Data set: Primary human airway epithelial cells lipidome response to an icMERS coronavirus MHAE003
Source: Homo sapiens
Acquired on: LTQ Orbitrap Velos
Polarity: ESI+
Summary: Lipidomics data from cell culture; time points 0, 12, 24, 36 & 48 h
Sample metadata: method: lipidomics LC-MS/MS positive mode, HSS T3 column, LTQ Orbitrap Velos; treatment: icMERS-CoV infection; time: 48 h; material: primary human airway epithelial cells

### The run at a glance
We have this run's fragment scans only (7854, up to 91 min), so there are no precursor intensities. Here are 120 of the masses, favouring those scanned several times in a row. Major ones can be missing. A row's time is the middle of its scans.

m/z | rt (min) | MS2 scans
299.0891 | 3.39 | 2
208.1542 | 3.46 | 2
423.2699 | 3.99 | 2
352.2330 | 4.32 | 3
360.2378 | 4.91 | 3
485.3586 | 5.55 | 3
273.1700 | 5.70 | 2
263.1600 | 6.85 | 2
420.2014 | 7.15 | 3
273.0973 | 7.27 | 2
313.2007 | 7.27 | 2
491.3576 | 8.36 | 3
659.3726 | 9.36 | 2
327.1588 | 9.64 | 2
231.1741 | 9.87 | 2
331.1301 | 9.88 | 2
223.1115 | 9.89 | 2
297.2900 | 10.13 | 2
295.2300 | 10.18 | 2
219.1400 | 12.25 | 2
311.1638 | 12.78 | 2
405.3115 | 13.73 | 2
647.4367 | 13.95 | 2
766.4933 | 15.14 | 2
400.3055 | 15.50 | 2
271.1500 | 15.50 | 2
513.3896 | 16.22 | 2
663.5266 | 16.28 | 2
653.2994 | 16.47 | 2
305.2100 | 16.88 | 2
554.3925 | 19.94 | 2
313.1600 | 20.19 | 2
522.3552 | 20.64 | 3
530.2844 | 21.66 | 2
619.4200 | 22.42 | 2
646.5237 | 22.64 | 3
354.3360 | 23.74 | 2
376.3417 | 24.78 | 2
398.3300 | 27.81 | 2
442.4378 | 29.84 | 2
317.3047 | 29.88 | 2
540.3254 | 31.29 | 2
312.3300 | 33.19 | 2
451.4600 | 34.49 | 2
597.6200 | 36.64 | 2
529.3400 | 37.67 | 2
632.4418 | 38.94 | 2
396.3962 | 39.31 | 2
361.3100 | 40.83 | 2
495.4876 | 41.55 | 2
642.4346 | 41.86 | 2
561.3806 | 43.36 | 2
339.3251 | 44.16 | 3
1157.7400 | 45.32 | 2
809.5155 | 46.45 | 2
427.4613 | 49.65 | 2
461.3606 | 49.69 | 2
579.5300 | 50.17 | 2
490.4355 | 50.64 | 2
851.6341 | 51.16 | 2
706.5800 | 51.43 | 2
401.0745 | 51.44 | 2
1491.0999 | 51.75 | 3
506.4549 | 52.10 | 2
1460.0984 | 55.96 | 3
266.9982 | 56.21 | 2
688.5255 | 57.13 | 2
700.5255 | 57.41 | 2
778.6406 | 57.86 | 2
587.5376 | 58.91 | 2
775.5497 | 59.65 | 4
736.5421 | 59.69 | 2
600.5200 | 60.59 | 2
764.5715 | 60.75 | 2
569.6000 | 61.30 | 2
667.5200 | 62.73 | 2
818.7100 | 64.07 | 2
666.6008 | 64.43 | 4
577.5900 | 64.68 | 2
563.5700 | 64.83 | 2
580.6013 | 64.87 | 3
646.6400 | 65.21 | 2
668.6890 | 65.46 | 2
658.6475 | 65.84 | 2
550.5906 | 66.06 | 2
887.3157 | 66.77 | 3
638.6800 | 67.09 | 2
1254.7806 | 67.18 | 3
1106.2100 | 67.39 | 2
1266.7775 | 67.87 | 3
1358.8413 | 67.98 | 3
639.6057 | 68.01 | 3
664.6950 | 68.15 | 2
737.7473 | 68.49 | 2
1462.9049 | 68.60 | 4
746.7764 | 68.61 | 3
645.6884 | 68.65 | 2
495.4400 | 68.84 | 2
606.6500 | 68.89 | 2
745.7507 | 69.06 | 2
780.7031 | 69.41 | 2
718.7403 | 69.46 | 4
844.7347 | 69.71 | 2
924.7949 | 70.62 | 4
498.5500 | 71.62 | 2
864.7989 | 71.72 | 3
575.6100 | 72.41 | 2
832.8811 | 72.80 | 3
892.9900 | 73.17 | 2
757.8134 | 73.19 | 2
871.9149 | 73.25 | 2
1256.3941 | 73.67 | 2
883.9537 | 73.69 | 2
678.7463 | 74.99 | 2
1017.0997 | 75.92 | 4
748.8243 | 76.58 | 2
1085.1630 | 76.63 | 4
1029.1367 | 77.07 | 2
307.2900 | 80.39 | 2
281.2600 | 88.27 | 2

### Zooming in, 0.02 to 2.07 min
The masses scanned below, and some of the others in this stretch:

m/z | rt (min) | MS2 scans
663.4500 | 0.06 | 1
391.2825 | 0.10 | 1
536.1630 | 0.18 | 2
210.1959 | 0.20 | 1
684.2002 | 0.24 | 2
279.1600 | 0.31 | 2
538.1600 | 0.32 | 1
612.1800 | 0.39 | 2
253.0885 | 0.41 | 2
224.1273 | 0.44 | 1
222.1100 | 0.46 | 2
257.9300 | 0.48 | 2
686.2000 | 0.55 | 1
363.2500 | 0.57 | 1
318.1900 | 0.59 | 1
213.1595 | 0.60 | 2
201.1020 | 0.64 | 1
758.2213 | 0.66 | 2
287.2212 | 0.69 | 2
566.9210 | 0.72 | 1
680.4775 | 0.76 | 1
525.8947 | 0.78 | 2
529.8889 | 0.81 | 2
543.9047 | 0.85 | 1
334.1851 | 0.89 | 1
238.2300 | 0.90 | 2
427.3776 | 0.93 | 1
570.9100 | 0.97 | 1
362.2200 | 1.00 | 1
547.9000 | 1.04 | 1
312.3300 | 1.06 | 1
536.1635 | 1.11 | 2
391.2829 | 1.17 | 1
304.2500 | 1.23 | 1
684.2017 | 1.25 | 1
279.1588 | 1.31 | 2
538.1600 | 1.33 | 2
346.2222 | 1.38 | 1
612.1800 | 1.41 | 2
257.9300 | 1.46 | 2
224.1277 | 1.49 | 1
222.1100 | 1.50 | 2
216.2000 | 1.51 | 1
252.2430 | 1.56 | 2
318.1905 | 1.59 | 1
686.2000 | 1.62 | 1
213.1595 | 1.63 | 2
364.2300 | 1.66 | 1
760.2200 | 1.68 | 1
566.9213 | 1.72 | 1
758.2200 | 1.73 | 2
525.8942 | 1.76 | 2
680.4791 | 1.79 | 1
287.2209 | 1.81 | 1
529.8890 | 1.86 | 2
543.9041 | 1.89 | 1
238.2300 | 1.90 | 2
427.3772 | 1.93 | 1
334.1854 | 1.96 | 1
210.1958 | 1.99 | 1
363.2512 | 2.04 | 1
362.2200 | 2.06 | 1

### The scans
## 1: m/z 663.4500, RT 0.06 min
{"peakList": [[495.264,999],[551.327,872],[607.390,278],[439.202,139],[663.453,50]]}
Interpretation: Likely Tris(2,4-di-tert-butylphenyl)phosphate, CC(C)(C)c1ccc(OP(=O)(Oc2ccc(C(C)(C)C)cc2C(C)(C)C)Oc2ccc(C(C)(C)C)cc2C(C)(C)C)c(C(C)(C)C)c1 (C42H63O4P, [M+H]+).
Assigned peaks:
- m/z 663.453 precursor
- m/z 607.390 C38H56O4P+ loss of C4H8
- m/z 551.327 C34H48O4P+
- m/z 495.264 C30H40O4P+
- m/z 439.202 C26H32O4P+
Ranked candidates for C42H63O4P [M+H]+:
- Tris(2,4-di-tert-butylphenyl)phosphate, CC(C)(C)c1ccc(OP(=O)(Oc2ccc(C(C)(C)C)cc2C(C)(C)C)Oc2ccc(C(C)(C)C)cc2C(C)(C)C)c(C(C)(C)C)c1 0.80
- tris(3,5-ditert-butylphenyl) phosphate, CC(C)(C)c1cc(OP(=O)(Oc2cc(C(C)(C)C)cc(C(C)(C)C)c2)Oc2cc(C(C)(C)C)cc(C(C)(C)C)c2)cc(C(C)(C)C)c1 0.04
- none of these 0.16

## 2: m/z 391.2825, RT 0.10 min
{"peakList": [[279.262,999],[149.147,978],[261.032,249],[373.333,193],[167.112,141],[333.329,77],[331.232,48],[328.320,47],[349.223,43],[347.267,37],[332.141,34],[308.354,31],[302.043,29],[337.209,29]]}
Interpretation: Ion formula probably C24H39O4+. A better scan would help confirm this. Much of the strong signal is not assigned to this ion.

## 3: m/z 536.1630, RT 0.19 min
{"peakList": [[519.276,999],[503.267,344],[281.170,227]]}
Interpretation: Ion formula probably C26H26F4N3O3S+. A better scan would help confirm this. Much of the strong signal is not assigned to this ion.

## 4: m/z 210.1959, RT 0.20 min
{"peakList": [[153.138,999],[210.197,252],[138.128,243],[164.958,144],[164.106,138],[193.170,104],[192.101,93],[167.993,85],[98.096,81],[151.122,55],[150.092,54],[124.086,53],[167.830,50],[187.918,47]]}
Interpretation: Ion C12H24N3+, likely [M+H]+ of C12H23N3; structure open. A better scan would help confirm this.
Assigned peaks:
- m/z 210.197 precursor
- m/z 193.170 C12H21N2+ loss of NH3
- m/z 153.138 C9H17N2+ loss of C3H7N
- m/z 151.122 C9H15N2+ loss of C3H9N
- m/z 138.128 C9H16N+ loss of C3H8N2
- m/z 124.086 C6H10N3+ loss of C6H14
- m/z 98.096 C6H12N+

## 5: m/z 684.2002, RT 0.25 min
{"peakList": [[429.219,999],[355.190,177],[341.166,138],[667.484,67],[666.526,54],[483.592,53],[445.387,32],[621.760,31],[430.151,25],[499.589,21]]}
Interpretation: Likely siloxane background ion. A better scan would help confirm this.

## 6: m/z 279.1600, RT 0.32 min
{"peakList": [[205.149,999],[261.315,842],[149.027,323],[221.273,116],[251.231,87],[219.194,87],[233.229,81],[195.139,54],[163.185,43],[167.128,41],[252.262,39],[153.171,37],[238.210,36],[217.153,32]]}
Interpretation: The ion is C16H23O4+. A better scan would help confirm this. Much of the strong signal is not assigned to this ion.

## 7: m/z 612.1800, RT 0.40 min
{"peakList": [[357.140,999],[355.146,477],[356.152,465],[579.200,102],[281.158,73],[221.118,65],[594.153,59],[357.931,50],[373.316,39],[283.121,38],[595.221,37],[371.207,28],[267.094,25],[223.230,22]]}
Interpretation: Likely siloxane background ion. A better scan would help confirm this.

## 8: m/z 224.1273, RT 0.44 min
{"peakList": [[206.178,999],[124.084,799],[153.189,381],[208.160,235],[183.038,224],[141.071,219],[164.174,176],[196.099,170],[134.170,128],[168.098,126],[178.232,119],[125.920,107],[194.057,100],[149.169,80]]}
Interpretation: The ion is C12H18NO3+. A better scan would help confirm this. Much of the strong signal is not assigned to this ion.

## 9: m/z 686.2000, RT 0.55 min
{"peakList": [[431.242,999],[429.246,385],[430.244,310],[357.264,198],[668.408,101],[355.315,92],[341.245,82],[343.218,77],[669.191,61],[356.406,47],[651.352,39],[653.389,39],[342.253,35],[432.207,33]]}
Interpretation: Likely siloxane background ion. A better scan would help confirm this.

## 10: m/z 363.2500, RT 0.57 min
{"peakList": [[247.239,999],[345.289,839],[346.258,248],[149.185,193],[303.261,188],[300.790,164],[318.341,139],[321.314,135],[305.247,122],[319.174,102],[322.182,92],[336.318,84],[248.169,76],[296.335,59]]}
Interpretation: Ion formula probably C22H35O4+. A better scan would help confirm this. Much of the strong signal is not assigned to this ion.

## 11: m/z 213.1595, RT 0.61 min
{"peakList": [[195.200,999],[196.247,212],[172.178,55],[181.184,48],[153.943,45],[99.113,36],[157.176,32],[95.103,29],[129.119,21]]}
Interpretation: The ion is C11H21N2O2+. A better scan would help confirm this. Much of the strong signal is not assigned to this ion.

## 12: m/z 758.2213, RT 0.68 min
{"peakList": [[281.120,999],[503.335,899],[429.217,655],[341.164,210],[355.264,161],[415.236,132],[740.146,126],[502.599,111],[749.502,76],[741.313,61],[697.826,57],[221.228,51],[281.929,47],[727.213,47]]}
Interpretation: Likely siloxane background ion. A better scan would help confirm this.

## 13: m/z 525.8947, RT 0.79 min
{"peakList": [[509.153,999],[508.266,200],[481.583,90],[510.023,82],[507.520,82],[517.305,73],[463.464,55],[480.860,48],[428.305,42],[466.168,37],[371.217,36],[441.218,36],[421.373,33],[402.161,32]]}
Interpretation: Likely inorganic or metal-containing ion. A better scan would help confirm this.

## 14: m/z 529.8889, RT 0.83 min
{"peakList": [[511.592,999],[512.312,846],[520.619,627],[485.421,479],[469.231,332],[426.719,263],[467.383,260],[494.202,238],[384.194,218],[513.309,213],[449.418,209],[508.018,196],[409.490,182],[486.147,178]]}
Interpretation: Likely inorganic or metal-containing ion. A better scan would help confirm this.

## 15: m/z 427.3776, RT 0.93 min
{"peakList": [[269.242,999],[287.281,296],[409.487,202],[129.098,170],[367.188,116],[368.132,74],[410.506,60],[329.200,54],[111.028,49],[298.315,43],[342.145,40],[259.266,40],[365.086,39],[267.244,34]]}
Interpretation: Ion formula probably C26H51O4+. A better scan would help confirm this. Much of the strong signal is not assigned to this ion.

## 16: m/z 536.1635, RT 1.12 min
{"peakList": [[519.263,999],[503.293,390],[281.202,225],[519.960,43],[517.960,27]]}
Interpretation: Likely siloxane background ion. A better scan would help confirm this.

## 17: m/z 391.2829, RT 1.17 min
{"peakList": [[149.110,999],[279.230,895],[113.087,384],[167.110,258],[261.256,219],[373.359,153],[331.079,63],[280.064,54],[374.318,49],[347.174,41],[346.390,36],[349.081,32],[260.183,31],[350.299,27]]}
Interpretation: Ion formula probably C24H39O4+. Much of the strong signal is not assigned to this ion.

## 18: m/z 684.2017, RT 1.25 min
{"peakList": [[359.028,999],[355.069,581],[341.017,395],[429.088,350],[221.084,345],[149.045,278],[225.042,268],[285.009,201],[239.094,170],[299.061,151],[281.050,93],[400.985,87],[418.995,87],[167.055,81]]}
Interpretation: Likely siloxane background ion.

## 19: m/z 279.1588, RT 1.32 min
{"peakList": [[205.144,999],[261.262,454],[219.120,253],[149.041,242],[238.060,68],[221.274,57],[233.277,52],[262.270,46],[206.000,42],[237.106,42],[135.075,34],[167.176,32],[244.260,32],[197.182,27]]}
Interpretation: Ion formula probably C16H23O4+.

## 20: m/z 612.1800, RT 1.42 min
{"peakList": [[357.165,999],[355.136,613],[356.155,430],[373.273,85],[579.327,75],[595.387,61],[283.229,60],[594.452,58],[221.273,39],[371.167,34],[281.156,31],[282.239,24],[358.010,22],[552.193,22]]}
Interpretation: Likely siloxane background ion. A better scan would help confirm this.

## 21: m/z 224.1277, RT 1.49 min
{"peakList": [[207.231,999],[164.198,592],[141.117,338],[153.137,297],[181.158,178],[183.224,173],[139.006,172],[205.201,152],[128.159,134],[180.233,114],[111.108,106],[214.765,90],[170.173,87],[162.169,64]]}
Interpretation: The ion is C12H18NO3+. A better scan would help confirm this. Much of the strong signal is not assigned to this ion.

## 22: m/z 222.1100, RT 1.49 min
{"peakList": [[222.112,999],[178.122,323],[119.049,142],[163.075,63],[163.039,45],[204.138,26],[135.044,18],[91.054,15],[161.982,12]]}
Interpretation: Ion C12H16NO3+, likely [M+H]+ of C12H15NO3; structure open.
Assigned peaks:
- m/z 222.112 precursor
- m/z 178.122 C11H16NO+ loss of CO2
- m/z 163.075 C10H11O2+ loss of C2H5NO
- m/z 163.039 C9H7O3+ loss of C3H9N
- m/z 135.044 C8H7O2+ loss of C4H9NO
- m/z 119.049 C8H7O+
- m/z 91.054 C7H7+

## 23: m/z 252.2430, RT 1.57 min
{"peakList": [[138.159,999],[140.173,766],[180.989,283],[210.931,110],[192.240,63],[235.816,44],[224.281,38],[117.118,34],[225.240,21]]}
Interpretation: The ion is C15H30N3+. A better scan would help confirm this. Much of the strong signal is not assigned to this ion.

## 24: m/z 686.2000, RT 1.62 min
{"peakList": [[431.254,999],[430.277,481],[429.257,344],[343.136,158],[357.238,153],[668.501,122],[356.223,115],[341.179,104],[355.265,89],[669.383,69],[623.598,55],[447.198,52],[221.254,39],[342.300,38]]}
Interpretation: Likely siloxane background ion. A better scan would help confirm this.

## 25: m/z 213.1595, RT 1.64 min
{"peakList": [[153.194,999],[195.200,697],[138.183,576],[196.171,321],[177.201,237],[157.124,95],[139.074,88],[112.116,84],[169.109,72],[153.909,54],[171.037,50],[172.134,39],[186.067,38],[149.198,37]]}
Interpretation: The ion is C11H21N2O2+. A better scan would help confirm this. Much of the strong signal is not assigned to this ion.

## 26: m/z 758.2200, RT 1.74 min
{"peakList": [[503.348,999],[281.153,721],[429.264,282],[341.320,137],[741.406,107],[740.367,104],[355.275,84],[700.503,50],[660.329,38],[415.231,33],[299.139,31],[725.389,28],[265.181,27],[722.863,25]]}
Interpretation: Likely siloxane background ion. A better scan would help confirm this.

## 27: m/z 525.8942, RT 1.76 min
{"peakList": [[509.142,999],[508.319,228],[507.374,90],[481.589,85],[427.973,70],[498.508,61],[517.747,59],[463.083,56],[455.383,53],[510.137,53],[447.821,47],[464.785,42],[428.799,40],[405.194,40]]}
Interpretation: Likely inorganic or metal-containing ion. A better scan would help confirm this.

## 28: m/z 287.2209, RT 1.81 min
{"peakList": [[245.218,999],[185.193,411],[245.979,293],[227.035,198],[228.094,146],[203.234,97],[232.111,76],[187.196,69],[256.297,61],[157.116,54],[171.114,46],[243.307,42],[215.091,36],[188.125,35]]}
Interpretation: Ion formula probably C16H31O4+. Much of the strong signal is not assigned to this ion.

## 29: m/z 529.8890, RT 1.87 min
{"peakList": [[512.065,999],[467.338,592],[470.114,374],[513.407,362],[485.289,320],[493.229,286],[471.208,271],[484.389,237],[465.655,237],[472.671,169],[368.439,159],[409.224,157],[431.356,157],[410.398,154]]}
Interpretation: Likely inorganic or metal-containing ion. A better scan would help confirm this.

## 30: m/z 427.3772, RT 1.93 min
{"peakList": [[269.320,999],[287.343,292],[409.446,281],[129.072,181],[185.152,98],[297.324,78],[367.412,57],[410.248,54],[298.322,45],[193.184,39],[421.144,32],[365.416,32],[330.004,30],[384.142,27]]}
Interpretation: Ion formula probably C26H51O4+.
Assigned peaks:
- m/z 269.320 C19H41+
Ranked candidates for C26H50O4 [M+H]+:
- Dioctyl sebacate, CCCCCCCCOC(=O)CCCCCCCCC(=O)OCCCCCCCC 0.10
- none of these 0.90

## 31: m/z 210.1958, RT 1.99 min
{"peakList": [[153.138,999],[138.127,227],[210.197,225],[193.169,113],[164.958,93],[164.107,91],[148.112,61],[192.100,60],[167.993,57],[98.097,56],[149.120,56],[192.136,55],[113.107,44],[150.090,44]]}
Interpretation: Ion formula probably C12H24N3+. This spectrum alone may not be enough to confirm it.
Assigned peaks:
- m/z 210.197 precursor
- m/z 193.169 C12H21N2+ loss of NH3
- m/z 153.138 C9H17N2+ loss of C3H7N
- m/z 138.127 C9H16N+ loss of C3H8N2
- m/z 113.107 C6H13N2+ loss of C6H11N
- m/z 98.097 C6H12N+

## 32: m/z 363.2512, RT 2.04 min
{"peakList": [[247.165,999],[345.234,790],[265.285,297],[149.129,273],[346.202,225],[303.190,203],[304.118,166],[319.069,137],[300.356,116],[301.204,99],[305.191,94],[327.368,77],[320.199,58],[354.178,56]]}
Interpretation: Ion formula probably C22H35O4+. A better scan would help confirm this. Much of the strong signal is not assigned to this ion.

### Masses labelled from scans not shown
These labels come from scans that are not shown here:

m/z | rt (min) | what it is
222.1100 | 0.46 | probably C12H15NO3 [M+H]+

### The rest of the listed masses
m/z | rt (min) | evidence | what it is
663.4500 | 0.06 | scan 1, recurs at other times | likely Tris(2,4-di-tert-butylphenyl)phosphate, C42H63O4P [M+H]+, usually a lab contaminant (perhaps background, or a peak's tail)
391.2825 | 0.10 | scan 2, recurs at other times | tentatively C24H39O4+ (the spectrum may be mixed) (perhaps background, or a peak's tail)
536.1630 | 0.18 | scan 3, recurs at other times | tentatively C26H26F4N3O3S+ (the spectrum may be mixed) (perhaps background, or a peak's tail)
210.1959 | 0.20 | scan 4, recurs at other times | probably C12H23N3 [M+H]+ (perhaps background, or a peak's tail)
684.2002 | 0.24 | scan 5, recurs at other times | probably a siloxane background ion (perhaps background, or a peak's tail)
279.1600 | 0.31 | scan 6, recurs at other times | probably C16H23O4+ (the spectrum may be mixed) (perhaps background, or a peak's tail)
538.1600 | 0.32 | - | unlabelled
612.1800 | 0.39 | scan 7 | probably a siloxane background ion
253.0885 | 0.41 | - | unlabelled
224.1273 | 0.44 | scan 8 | probably C12H18NO3+ (the spectrum may be mixed)
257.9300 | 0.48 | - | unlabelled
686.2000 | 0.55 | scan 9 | probably a siloxane background ion
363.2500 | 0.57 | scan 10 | tentatively C22H35O4+ (the spectrum may be mixed)
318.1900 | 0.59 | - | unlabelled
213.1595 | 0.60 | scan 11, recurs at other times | probably C11H21N2O2+ (the spectrum may be mixed) (perhaps background, or a peak's tail)
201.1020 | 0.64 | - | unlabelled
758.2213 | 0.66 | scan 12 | probably a siloxane background ion
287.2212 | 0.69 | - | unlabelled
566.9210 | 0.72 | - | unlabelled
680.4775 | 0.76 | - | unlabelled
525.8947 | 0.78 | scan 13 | probably an inorganic or metal-containing ion
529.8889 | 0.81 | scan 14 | probably an inorganic or metal-containing ion
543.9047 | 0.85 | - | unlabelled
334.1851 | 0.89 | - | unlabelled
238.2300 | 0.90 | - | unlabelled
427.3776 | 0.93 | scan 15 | tentatively C26H51O4+ (the spectrum may be mixed)
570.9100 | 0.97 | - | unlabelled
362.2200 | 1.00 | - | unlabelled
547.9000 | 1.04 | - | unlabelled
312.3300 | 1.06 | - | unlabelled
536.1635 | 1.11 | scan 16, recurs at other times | probably a siloxane background ion (perhaps background, or a peak's tail)
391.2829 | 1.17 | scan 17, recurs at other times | tentatively C24H39O4+ (the spectrum may be mixed) (perhaps background, or a peak's tail)
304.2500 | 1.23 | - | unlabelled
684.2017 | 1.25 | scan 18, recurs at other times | probably a siloxane background ion (perhaps background, or a peak's tail)
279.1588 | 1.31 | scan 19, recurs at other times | tentatively C16H23O4+ (perhaps background, or a peak's tail)
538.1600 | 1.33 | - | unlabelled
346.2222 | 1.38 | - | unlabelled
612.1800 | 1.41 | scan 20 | probably a siloxane background ion
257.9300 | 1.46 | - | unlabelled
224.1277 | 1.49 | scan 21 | probably C12H18NO3+ (the spectrum may be mixed)
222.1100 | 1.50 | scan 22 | probably C12H15NO3 [M+H]+
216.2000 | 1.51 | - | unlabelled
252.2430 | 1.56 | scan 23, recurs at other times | probably C15H30N3+ (the spectrum may be mixed) (perhaps background, or a peak's tail)
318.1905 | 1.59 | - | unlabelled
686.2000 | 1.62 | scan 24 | probably a siloxane background ion
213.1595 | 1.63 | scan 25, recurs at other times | probably C11H21N2O2+ (the spectrum may be mixed) (perhaps background, or a peak's tail)
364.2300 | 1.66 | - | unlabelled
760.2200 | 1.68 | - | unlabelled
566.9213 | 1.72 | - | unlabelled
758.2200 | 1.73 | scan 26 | probably a siloxane background ion
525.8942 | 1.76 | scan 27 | probably an inorganic or metal-containing ion
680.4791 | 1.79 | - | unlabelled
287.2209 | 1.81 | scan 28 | tentatively C16H31O4+ (the spectrum may be mixed)
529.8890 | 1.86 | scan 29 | probably an inorganic or metal-containing ion
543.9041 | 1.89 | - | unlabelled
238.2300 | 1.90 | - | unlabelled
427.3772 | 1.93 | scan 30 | tentatively C26H51O4+
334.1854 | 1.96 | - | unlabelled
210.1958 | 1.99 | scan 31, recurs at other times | tentatively C12H24N3+ (perhaps background, or a peak's tail)
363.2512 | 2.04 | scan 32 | tentatively C22H35O4+ (the spectrum may be mixed)
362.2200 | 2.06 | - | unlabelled